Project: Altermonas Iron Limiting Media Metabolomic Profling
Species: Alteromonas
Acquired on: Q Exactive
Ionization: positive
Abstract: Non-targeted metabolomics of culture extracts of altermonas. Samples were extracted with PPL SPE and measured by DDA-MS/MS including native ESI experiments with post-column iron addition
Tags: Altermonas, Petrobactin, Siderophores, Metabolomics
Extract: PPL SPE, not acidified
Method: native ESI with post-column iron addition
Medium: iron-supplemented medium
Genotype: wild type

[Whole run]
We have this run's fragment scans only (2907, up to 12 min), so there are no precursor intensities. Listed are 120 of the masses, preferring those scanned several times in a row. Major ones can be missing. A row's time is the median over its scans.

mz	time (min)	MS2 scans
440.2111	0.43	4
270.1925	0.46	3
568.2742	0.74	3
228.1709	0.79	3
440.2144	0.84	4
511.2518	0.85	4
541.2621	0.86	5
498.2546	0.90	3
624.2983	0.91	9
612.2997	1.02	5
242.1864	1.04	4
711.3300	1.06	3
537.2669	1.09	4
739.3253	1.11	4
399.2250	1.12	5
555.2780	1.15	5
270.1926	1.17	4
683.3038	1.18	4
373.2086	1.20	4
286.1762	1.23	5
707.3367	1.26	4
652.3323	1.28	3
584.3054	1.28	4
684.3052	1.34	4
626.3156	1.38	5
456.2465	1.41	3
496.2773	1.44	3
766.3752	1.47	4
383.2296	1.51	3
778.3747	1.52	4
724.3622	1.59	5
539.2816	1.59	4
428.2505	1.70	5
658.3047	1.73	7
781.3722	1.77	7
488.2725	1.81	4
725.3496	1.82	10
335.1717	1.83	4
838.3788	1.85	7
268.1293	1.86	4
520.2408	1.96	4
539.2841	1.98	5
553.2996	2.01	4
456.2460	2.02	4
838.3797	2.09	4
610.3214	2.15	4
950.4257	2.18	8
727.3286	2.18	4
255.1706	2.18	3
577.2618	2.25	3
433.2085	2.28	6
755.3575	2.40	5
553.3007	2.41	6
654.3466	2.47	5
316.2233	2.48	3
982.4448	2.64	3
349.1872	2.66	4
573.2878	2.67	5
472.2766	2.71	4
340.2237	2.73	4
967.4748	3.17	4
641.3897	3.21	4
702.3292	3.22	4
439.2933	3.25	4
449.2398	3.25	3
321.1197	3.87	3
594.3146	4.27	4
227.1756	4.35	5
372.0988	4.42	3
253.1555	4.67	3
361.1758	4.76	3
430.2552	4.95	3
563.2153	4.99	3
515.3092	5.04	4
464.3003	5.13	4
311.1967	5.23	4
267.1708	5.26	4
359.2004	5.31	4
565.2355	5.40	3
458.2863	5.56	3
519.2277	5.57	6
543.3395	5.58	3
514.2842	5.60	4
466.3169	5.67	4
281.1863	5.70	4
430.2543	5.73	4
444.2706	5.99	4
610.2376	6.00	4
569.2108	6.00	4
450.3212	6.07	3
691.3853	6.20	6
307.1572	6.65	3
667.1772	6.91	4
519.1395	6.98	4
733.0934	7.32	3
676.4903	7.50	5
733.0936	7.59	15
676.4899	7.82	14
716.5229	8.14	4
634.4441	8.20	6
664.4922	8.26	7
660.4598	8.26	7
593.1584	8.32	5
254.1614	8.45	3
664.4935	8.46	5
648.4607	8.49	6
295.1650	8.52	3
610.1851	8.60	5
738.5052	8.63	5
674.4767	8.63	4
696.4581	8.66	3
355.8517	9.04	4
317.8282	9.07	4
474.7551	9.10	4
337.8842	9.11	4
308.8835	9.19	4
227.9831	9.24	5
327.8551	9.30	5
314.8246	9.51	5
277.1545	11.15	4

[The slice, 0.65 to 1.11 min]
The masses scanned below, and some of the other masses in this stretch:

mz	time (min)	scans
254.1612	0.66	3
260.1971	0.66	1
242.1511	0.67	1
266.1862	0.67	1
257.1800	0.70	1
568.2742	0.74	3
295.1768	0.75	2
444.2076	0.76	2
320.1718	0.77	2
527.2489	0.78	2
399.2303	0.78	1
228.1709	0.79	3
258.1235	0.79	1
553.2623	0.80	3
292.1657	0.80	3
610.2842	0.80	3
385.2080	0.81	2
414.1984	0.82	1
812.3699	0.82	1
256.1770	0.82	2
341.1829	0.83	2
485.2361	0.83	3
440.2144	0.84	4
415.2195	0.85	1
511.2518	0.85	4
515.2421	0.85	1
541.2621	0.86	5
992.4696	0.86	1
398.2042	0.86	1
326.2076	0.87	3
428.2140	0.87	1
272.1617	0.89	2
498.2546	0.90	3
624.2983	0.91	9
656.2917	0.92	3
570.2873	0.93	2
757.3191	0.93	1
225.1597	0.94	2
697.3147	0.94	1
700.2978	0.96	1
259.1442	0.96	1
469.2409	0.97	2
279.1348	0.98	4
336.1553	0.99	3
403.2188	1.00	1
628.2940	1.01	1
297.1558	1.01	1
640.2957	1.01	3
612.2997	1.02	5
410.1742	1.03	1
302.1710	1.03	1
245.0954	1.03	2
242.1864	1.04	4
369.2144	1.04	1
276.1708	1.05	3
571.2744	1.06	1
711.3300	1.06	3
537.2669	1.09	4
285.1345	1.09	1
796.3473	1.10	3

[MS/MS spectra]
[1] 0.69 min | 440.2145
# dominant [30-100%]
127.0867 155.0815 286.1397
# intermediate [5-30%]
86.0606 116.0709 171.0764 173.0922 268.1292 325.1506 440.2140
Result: [M+H]+ of C19H29N5O7; probably NCC(=O)N1CCCC1C(=O)N1CC(O)CC1C(=O)NCC(=O)N1CCCC1C(=O)O or a near isomer.
Peak formulas, by exact mass:
86.0606 = C4H8NO+
116.0709 = C5H10NO2+
127.0867 = C6H11N2O+
155.0815 = C7H11N2O2+
171.0764 = C7H11N2O3+
173.0922 = C7H13N2O3+
268.1292 = C12H18N3O4+
286.1397 = C12H20N3O5+
325.1506 = C14H21N4O5+
440.2140 = C19H30N5O7+ precursor

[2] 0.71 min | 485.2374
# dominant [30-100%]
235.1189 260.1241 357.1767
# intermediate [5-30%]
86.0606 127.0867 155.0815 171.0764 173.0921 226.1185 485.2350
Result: Ion C20H33N6O8+, likely [M+H]+ of C20H32N6O8; structure open.
Peak formulas, by exact mass:
86.0606 = C4H8NO+
127.0867 = C6H11N2O+
155.0815 = C7H11N2O2+
171.0764 = C7H11N2O3+
173.0921 = C7H13N2O3+
226.1185 = C10H16N3O3+
260.1241 = C10H18N3O5+
357.1767 = C15H25N4O6+
485.2350 = C20H33N6O8+ precursor

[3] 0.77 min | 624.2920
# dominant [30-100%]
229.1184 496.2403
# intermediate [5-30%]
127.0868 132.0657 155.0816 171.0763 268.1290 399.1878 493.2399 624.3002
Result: Fragments with one fitting formula: 171.0763 C7H11N2O3+, 155.0816 C7H11N2O2+, 132.0657 C5H10NO3+, 127.0868 C6H11N2O+.

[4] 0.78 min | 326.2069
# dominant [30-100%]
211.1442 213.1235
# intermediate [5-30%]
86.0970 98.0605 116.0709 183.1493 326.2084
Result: Ion C16H28N3O4+, likely [M+H]+ of C16H27N3O4; structure open. Likely class: Polypeptides.
Peak formulas, by exact mass:
86.0970 = C5H12N+
98.0605 = C5H8NO+
116.0709 = C5H10NO2+
183.1493 = C10H19N2O+
211.1442 = C11H19N2O2+
213.1235 = C10H17N2O3+
326.2084 = C16H28N3O4+ precursor
Possible structures for C16H27N3O4 [M+H]+ (probability):
0.47 Ile-Pro-Pro, CCC(C)C(N)C(=O)N1CCCC1C(=O)N1CCCC1C(=O)O
0.32 Leu-Pro-Pro, CC(C)CC(N)C(=O)N1CCCC1C(=O)N1CCCC1C(=O)O
0.21 other

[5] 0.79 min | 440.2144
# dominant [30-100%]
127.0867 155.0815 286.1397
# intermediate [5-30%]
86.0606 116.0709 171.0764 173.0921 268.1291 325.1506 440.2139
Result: [M+H]+ of C19H29N5O7; probably NCC(=O)N1CCCC1C(=O)N1CC(O)CC1C(=O)NCC(=O)N1CCCC1C(=O)O or a near isomer.
Peak formulas, by exact mass:
86.0606 = C4H8NO+
116.0709 = C5H10NO2+
127.0867 = C6H11N2O+
155.0815 = C7H11N2O2+
171.0764 = C7H11N2O3+
173.0921 = C7H13N2O3+
268.1291 = C12H18N3O4+
286.1397 = C12H20N3O5+
325.1506 = C14H21N4O5+
440.2139 = C19H30N5O7+ precursor

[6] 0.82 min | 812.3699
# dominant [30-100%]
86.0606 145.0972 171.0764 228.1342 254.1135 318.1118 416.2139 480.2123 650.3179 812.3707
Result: Mass differences fit C6H10O5 to 650.3179. Fragments with one fitting formula: 171.0764 C7H11N2O3+, 145.0972 C6H13N2O2+, 86.0606 C4H8NO+.

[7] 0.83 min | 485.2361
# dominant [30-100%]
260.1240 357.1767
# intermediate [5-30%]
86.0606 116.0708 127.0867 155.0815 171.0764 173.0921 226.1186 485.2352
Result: Ion C20H33N6O8+, likely [M+H]+ of C20H32N6O8; structure open. Likely class: Polypeptides.
Peak formulas, by exact mass:
86.0606 = C4H8NO+
116.0708 = C5H10NO2+
127.0867 = C6H11N2O+
155.0815 = C7H11N2O2+
171.0764 = C7H11N2O3+
173.0921 = C7H13N2O3+
226.1186 = C10H16N3O3+
260.1240 = C10H18N3O5+
357.1767 = C15H25N4O6+
485.2352 = C20H33N6O8+ precursor

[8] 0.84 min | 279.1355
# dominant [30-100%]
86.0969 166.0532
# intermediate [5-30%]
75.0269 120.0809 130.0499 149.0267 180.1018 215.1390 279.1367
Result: Fragments with one fitting formula: 130.0499 C5H8NO3+, 120.0809 C8H10N+, 86.0969 C5H12N+. Candidate ion formulas, none certain: C14H19N2O4+, score 0.19.

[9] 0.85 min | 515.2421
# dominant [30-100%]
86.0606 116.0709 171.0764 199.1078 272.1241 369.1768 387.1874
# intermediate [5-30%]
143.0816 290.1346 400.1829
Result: Fragments with one fitting formula: 171.0764 C7H11N2O3+, 143.0816 C6H11N2O2+, 116.0709 C5H10NO2+, 86.0606 C4H8NO+.

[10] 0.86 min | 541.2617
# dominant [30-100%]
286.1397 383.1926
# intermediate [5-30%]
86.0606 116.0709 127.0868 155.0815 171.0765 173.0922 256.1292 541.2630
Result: Ion C23H37N6O9+, likely [M+H]+ of C23H36N6O9; structure open.
Peak formulas, by exact mass:
86.0606 = C4H8NO+
116.0709 = C5H10NO2+
127.0868 = C6H11N2O+
155.0815 = C7H11N2O2+
171.0765 = C7H11N2O3+
173.0922 = C7H13N2O3+
256.1292 = C11H18N3O4+
286.1397 = C12H20N3O5+
383.1926 = C17H27N4O6+
541.2630 = C23H37N6O9+ precursor

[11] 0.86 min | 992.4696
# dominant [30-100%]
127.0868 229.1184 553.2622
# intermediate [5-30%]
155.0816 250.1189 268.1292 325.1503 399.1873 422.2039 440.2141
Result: Fragments with one fitting formula: 155.0816 C7H11N2O2+, 127.0868 C6H11N2O+.

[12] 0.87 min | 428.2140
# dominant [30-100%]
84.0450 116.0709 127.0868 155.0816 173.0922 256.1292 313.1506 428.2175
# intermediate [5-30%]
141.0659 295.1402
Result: Fragments with one fitting formula: 173.0922 C7H13N2O3+, 155.0816 C7H11N2O2+, 141.0659 C6H9N2O2+, 127.0868 C6H11N2O+, 116.0709 C5H10NO2+, 84.0450 C4H6NO+. Candidate ion formulas, none certain: C18H30N5O7+, score 0.43.

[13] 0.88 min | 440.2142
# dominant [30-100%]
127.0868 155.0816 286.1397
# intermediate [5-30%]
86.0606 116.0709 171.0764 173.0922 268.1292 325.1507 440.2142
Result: [M+H]+ of C19H29N5O7; probably NCC(=O)N1CCCC1C(=O)N1CC(O)CC1C(=O)NCC(=O)N1CCCC1C(=O)O or a near isomer.
Peak formulas, by exact mass:
86.0606 = C4H8NO+
116.0709 = C5H10NO2+
127.0868 = C6H11N2O+
155.0816 = C7H11N2O2+
171.0764 = C7H11N2O3+
173.0922 = C7H13N2O3+
268.1292 = C12H18N3O4+
286.1397 = C12H20N3O5+
325.1507 = C14H21N4O5+
440.2142 = C19H30N5O7+ precursor

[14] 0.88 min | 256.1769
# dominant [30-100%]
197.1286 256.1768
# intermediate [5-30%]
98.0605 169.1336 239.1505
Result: Ion C11H22N5O2+, likely [M+H]+ of C11H21N5O2; structure open. Likely class: Carboxylic acids and derivatives.
Peak formulas, by exact mass:
98.0605 = C5H8NO+
169.1336 = C9H17N2O+ (C2H5N3O lost)
197.1286 = C10H17N2O2+ (CH5N3 lost)
239.1505 = C11H19N4O2+ (NH3 lost)
256.1768 = C11H22N5O2+ precursor
Possible structures for C11H21N5O2 [M+H]+ (probability):
0.18 CC(C)C1NC(=O)C(CCCNC(=N)N)NC1=O (in silico)
0.82 other

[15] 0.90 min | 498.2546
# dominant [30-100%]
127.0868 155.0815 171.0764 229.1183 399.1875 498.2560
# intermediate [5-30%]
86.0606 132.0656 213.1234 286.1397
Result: Ion C22H36N5O8+, likely [M+H]+ of C22H35N5O8; structure open. A better scan would help confirm this.
Peak formulas, by exact mass:
86.0606 = C4H8NO+
127.0868 = C6H11N2O+
132.0656 = C5H10NO3+
155.0815 = C7H11N2O2+
171.0764 = C7H11N2O3+
213.1234 = C10H17N2O3+
229.1183 = C10H17N2O4+
286.1397 = C12H20N3O5+
399.1875 = C17H27N4O7+ (C5H9NO lost)
498.2560 = C22H36N5O8+ precursor

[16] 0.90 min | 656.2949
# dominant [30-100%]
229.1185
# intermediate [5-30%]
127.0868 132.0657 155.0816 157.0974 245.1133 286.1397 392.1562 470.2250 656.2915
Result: Fragments with one fitting formula: 157.0974 C7H13N2O2+, 155.0816 C7H11N2O2+, 132.0657 C5H10NO3+, 127.0868 C6H11N2O+.

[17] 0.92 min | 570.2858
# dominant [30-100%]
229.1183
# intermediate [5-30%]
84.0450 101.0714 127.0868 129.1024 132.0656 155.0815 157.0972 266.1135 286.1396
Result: Ion C24H40N7O9+, likely [M+H]+ of C24H39N7O9; structure open. Likely class: Polypeptides.
Peak formulas, by exact mass:
84.0450 = C4H6NO+
101.0714 = C4H9N2O+
127.0868 = C6H11N2O+
129.1024 = C6H13N2O+
132.0656 = C5H10NO3+
155.0815 = C7H11N2O2+
157.0972 = C7H13N2O2+
229.1183 = C10H17N2O4+
266.1135 = C12H16N3O4+
286.1396 = C12H20N3O5+

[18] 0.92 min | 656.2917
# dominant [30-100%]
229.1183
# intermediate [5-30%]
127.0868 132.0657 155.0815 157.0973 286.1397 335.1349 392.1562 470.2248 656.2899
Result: Ion C27H42N7O12+, likely [M+H]+ of C27H41N7O12; structure open.
Peak formulas, by exact mass:
127.0868 = C6H11N2O+
132.0657 = C5H10NO3+
155.0815 = C7H11N2O2+
157.0973 = C7H13N2O2+
229.1183 = C10H17N2O4+
286.1397 = C12H20N3O5+
656.2899 = C27H42N7O12+ precursor
Possible structures for C27H41N7O12 [M+H]+ (probability):
0.11 NC(CCC(=O)O)C(=O)NCC(=O)N1CCCC1C(=O)NC(CO)C(=O)NCC(=O)N1CCCC1C(=O)N1CC(O)CC1C(=O)O (in silico)
0.89 other

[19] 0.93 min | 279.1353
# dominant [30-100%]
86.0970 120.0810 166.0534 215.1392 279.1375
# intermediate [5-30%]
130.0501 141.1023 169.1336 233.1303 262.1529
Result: Mass differences fit CH2O2 to 233.1303. Fragments with one fitting formula: 141.1023 C7H13N2O+, 130.0501 C5H8NO3+, 120.0810 C8H10N+, 86.0970 C5H12N+. Candidate ion formulas, none certain: C14H19N2O4+, score 0.32.

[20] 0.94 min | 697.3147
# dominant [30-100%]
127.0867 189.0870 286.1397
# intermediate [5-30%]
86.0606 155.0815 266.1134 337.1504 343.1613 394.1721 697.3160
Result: Tentative composition C29H45N8O12+.
Peak formulas, by exact mass:
86.0606 = C4H8NO+
127.0867 = C6H11N2O+
155.0815 = C7H11N2O2+
189.0870 = C7H13N2O4+
266.1134 = C12H16N3O4+
286.1397 = C12H20N3O5+
697.3160 = C29H45N8O12+ precursor

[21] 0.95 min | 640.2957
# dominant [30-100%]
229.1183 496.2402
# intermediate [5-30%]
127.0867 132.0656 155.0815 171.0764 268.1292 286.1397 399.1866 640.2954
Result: Ion C27H42N7O11+, likely [M+H]+ of C27H41N7O11; structure open.
Peak formulas, by exact mass:
127.0867 = C6H11N2O+
132.0656 = C5H10NO3+
155.0815 = C7H11N2O2+
171.0764 = C7H11N2O3+
229.1183 = C10H17N2O4+
268.1292 = C12H18N3O4+
286.1397 = C12H20N3O5+
496.2402 = C22H34N5O8+
640.2954 = C27H42N7O11+ precursor

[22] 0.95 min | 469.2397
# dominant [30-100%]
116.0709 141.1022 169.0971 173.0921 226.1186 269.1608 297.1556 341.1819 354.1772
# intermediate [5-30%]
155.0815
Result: Ion C20H33N6O7+, likely [M+H]+ of C20H32N6O7; structure open. Likely class: Polypeptides.
Peak formulas, by exact mass:
116.0709 = C5H10NO2+
141.1022 = C7H13N2O+
155.0815 = C7H11N2O2+
169.0971 = C8H13N2O2+
173.0921 = C7H13N2O3+
226.1186 = C10H16N3O3+
297.1556 = C13H21N4O4+
341.1819 = C15H25N4O5+
354.1772 = C15H24N5O5+
Possible structures for C20H32N6O7 [M+H]+ (probability):
0.21 CC(N)C(=O)NCC(=O)N1CCCC1C(=O)NC(C)C(=O)NCC(=O)N1CCCC1C(=O)O (in silico)
0.79 other

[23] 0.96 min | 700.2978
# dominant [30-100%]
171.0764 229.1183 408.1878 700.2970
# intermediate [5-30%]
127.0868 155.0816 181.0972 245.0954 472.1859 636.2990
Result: Fragments with one fitting formula: 171.0764 C7H11N2O3+, 155.0816 C7H11N2O2+, 127.0868 C6H11N2O+.

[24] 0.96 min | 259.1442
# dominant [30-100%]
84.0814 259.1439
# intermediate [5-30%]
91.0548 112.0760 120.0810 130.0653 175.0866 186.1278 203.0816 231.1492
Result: Ion C15H19N2O2+, likely [M+H]+ of C15H18N2O2; structure open. Likely class: Carboxylic acids and derivatives.
Peak formulas, by exact mass:
84.0814 = C5H10N+
91.0548 = C7H7+
112.0760 = C6H10NO+
120.0810 = C8H10N+
130.0653 = C9H8N+
175.0866 = C10H11N2O+ (C5H8O lost)
186.1278 = C13H16N+ (C2H3NO2 lost)
203.0816 = C11H11N2O2+ (C4H8 lost)
231.1492 = C14H19N2O+ (CO lost)
259.1439 = C15H19N2O2+ precursor

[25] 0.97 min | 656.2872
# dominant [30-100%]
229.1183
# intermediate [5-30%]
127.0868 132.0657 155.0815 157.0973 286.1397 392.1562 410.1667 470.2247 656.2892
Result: Ion C27H42N7O12+, likely [M+H]+ of C27H41N7O12; structure open.
Peak formulas, by exact mass:
127.0868 = C6H11N2O+
132.0657 = C5H10NO3+
155.0815 = C7H11N2O2+
157.0973 = C7H13N2O2+
229.1183 = C10H17N2O4+
286.1397 = C12H20N3O5+
656.2892 = C27H42N7O12+ precursor
Possible structures for C27H41N7O12 [M+H]+ (probability):
0.11 NC(CCC(=O)O)C(=O)NCC(=O)N1CCCC1C(=O)NC(CO)C(=O)NCC(=O)N1CCCC1C(=O)N1CC(O)CC1C(=O)O (in silico)
0.89 other

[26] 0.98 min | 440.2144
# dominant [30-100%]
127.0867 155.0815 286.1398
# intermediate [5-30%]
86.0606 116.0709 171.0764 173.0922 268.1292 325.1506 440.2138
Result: [M+H]+ of C19H29N5O7; probably NCC(=O)N1CCCC1C(=O)N1CC(O)CC1C(=O)NCC(=O)N1CCCC1C(=O)O or a near isomer.
Peak formulas, by exact mass:
86.0606 = C4H8NO+
116.0709 = C5H10NO2+
127.0867 = C6H11N2O+
155.0815 = C7H11N2O2+
171.0764 = C7H11N2O3+
173.0922 = C7H13N2O3+
268.1292 = C12H18N3O4+
286.1398 = C12H20N3O5+
325.1506 = C14H21N4O5+
440.2138 = C19H30N5O7+ precursor

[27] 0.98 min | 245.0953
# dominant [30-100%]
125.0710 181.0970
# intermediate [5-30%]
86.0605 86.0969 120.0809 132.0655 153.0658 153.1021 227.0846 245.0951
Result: Composition C10H17N2O3S+; not identified further. Likely class: Carboxylic acids and derivatives.
Peak formulas, by exact mass:
86.0605 = C4H8NO+
86.0969 = C5H12N+
120.0809 = C8H10N+
125.0710 = C6H9N2O+
132.0655 = C5H10NO3+
153.0658 = C7H9N2O2+ (C3H8OS lost)
153.1021 = C8H13N2O+ (C2H4O2S lost)
181.0970 = C9H13N2O2+ (CH4OS lost)
227.0846 = C10H15N2O2S+ (H2O lost)
245.0951 = C10H17N2O3S+ precursor

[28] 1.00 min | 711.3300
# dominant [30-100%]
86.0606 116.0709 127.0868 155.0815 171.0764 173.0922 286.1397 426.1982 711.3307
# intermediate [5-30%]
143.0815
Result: Tentative composition C30H47N8O12+.
Peak formulas, by exact mass:
86.0606 = C4H8NO+
116.0709 = C5H10NO2+
127.0868 = C6H11N2O+
143.0815 = C6H11N2O2+
155.0815 = C7H11N2O2+
171.0764 = C7H11N2O3+
173.0922 = C7H13N2O3+
286.1397 = C12H20N3O5+
711.3307 = C30H47N8O12+ precursor
Possible structures for C30H46N8O12 [M+H]+ (probability):
0.10 CC(O)C(NC(=O)CNC(=O)C1CC(O)CN1C(=O)C1CCCN1C(=O)CN)C(=O)N1CC(O)CC1C(=O)NCC(=O)N1CCCC1C(=O)O (in silico)
0.90 other

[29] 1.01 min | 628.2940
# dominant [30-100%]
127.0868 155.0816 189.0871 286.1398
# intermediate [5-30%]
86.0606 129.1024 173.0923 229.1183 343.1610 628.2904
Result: Tentative composition C26H42N7O11+. This ion alone may not settle the call.
Peak formulas, by exact mass:
86.0606 = C4H8NO+
127.0868 = C6H11N2O+
129.1024 = C6H13N2O+
155.0816 = C7H11N2O2+
173.0923 = C7H13N2O3+
189.0871 = C7H13N2O4+
229.1183 = C10H17N2O4+
286.1398 = C12H20N3O5+
628.2904 = C26H42N7O11+ precursor

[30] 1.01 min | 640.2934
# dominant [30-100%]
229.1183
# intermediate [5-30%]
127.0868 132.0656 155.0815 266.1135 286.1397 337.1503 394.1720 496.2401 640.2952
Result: Ion C27H42N7O11+, likely [M+H]+ of C27H41N7O11; structure open.
Peak formulas, by exact mass:
127.0868 = C6H11N2O+
132.0656 = C5H10NO3+
155.0815 = C7H11N2O2+
229.1183 = C10H17N2O4+
266.1135 = C12H16N3O4+
286.1397 = C12H20N3O5+
496.2401 = C22H34N5O8+
640.2952 = C27H42N7O11+ precursor

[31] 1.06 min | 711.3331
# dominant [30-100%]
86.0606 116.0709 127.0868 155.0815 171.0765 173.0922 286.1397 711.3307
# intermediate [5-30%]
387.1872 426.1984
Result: Tentative composition C30H47N8O12+.
Peak formulas, by exact mass:
86.0606 = C4H8NO+
116.0709 = C5H10NO2+
127.0868 = C6H11N2O+
155.0815 = C7H11N2O2+
171.0765 = C7H11N2O3+
173.0922 = C7H13N2O3+
286.1397 = C12H20N3O5+
711.3307 = C30H47N8O12+ precursor
Possible structures for C30H46N8O12 [M+H]+ (probability):
0.10 CC(O)C(NC(=O)CNC(=O)C1CC(O)CN1C(=O)C1CCCN1C(=O)CN)C(=O)N1CC(O)CC1C(=O)NCC(=O)N1CCCC1C(=O)O (in silico)
0.90 other

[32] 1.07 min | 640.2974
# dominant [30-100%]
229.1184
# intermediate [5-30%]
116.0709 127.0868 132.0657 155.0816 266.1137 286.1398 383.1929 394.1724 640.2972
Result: Ion C27H42N7O11+, likely [M+H]+ of C27H41N7O11; structure open.
Peak formulas, by exact mass:
116.0709 = C5H10NO2+
127.0868 = C6H11N2O+
132.0657 = C5H10NO3+
155.0816 = C7H11N2O2+
229.1184 = C10H17N2O4+
266.1137 = C12H16N3O4+
286.1398 = C12H20N3O5+
640.2972 = C27H42N7O11+ precursor

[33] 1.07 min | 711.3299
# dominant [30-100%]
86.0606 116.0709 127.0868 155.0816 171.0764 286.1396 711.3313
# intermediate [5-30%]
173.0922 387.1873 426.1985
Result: Tentative composition C30H47N8O12+.
Peak formulas, by exact mass:
86.0606 = C4H8NO+
116.0709 = C5H10NO2+
127.0868 = C6H11N2O+
155.0816 = C7H11N2O2+
171.0764 = C7H11N2O3+
173.0922 = C7H13N2O3+
286.1396 = C12H20N3O5+
711.3313 = C30H47N8O12+ precursor
Possible structures for C30H46N8O12 [M+H]+ (probability):
0.10 CC(O)C(NC(=O)CNC(=O)C1CC(O)CN1C(=O)C1CCCN1C(=O)CN)C(=O)N1CC(O)CC1C(=O)NCC(=O)N1CCCC1C(=O)O (in silico)
0.90 other

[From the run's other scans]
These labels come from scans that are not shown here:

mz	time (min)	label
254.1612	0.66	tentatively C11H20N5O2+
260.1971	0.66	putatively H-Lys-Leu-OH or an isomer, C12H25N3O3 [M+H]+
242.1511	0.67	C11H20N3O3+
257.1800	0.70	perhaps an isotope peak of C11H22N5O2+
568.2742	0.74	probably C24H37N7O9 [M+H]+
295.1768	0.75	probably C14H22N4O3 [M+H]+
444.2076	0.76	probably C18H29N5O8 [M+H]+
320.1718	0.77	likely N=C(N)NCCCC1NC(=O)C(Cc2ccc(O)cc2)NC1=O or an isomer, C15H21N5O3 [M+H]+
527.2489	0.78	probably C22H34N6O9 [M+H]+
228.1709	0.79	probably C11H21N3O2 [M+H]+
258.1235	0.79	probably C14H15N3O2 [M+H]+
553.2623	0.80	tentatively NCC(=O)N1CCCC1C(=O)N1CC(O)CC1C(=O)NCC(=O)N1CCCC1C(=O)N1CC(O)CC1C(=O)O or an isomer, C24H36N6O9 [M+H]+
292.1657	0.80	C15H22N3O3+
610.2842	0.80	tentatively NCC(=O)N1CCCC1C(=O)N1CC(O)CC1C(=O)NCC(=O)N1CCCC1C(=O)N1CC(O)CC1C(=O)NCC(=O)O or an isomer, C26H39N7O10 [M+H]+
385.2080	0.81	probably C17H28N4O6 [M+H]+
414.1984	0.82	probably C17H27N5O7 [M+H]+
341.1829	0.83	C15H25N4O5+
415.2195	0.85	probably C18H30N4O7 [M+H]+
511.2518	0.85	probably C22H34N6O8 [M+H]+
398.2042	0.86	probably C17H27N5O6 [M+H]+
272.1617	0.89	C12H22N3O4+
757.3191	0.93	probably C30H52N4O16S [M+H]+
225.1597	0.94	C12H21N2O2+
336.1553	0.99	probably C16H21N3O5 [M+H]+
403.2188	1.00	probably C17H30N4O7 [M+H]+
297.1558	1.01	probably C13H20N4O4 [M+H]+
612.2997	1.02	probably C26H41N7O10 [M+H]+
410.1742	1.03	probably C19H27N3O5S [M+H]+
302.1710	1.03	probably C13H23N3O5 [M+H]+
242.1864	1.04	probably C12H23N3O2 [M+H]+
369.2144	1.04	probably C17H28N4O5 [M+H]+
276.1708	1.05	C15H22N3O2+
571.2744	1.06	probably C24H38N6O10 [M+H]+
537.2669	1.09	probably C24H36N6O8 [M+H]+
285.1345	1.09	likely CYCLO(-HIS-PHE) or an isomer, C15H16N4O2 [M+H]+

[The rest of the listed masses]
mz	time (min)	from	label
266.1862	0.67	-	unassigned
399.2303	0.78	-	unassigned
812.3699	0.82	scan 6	unassigned
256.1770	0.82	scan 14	probably C11H21N5O2 [M+H]+
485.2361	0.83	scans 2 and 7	probably C20H32N6O8 [M+H]+
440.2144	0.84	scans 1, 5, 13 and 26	likely NCC(=O)N1CCCC1C(=O)N1CC(O)CC1C(=O)NCC(=O)N1CCCC1C(=O)O or an isomer, C19H29N5O7 [M+H]+
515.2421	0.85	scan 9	unassigned
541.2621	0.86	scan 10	probably C23H36N6O9 [M+H]+
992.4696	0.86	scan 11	unassigned
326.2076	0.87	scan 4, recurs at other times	probably C16H27N3O4 [M+H]+ (perhaps background, or a peak's tail)
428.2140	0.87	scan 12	unassigned
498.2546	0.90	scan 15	probably C22H35N5O8 [M+H]+
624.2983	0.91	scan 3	unassigned
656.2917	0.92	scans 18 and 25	probably C27H41N7O12 [M+H]+
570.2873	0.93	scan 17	probably C24H39N7O9 [M+H]+
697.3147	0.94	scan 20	tentatively C29H45N8O12+
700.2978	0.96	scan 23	unassigned
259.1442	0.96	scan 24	probably C15H18N2O2 [M+H]+
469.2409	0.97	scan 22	probably C20H32N6O7 [M+H]+
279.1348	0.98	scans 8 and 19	unassigned
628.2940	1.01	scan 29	tentatively C26H42N7O11+
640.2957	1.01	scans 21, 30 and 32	probably C27H41N7O11 [M+H]+
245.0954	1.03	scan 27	C10H17N2O3S+
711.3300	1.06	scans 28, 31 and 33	tentatively C30H47N8O12+
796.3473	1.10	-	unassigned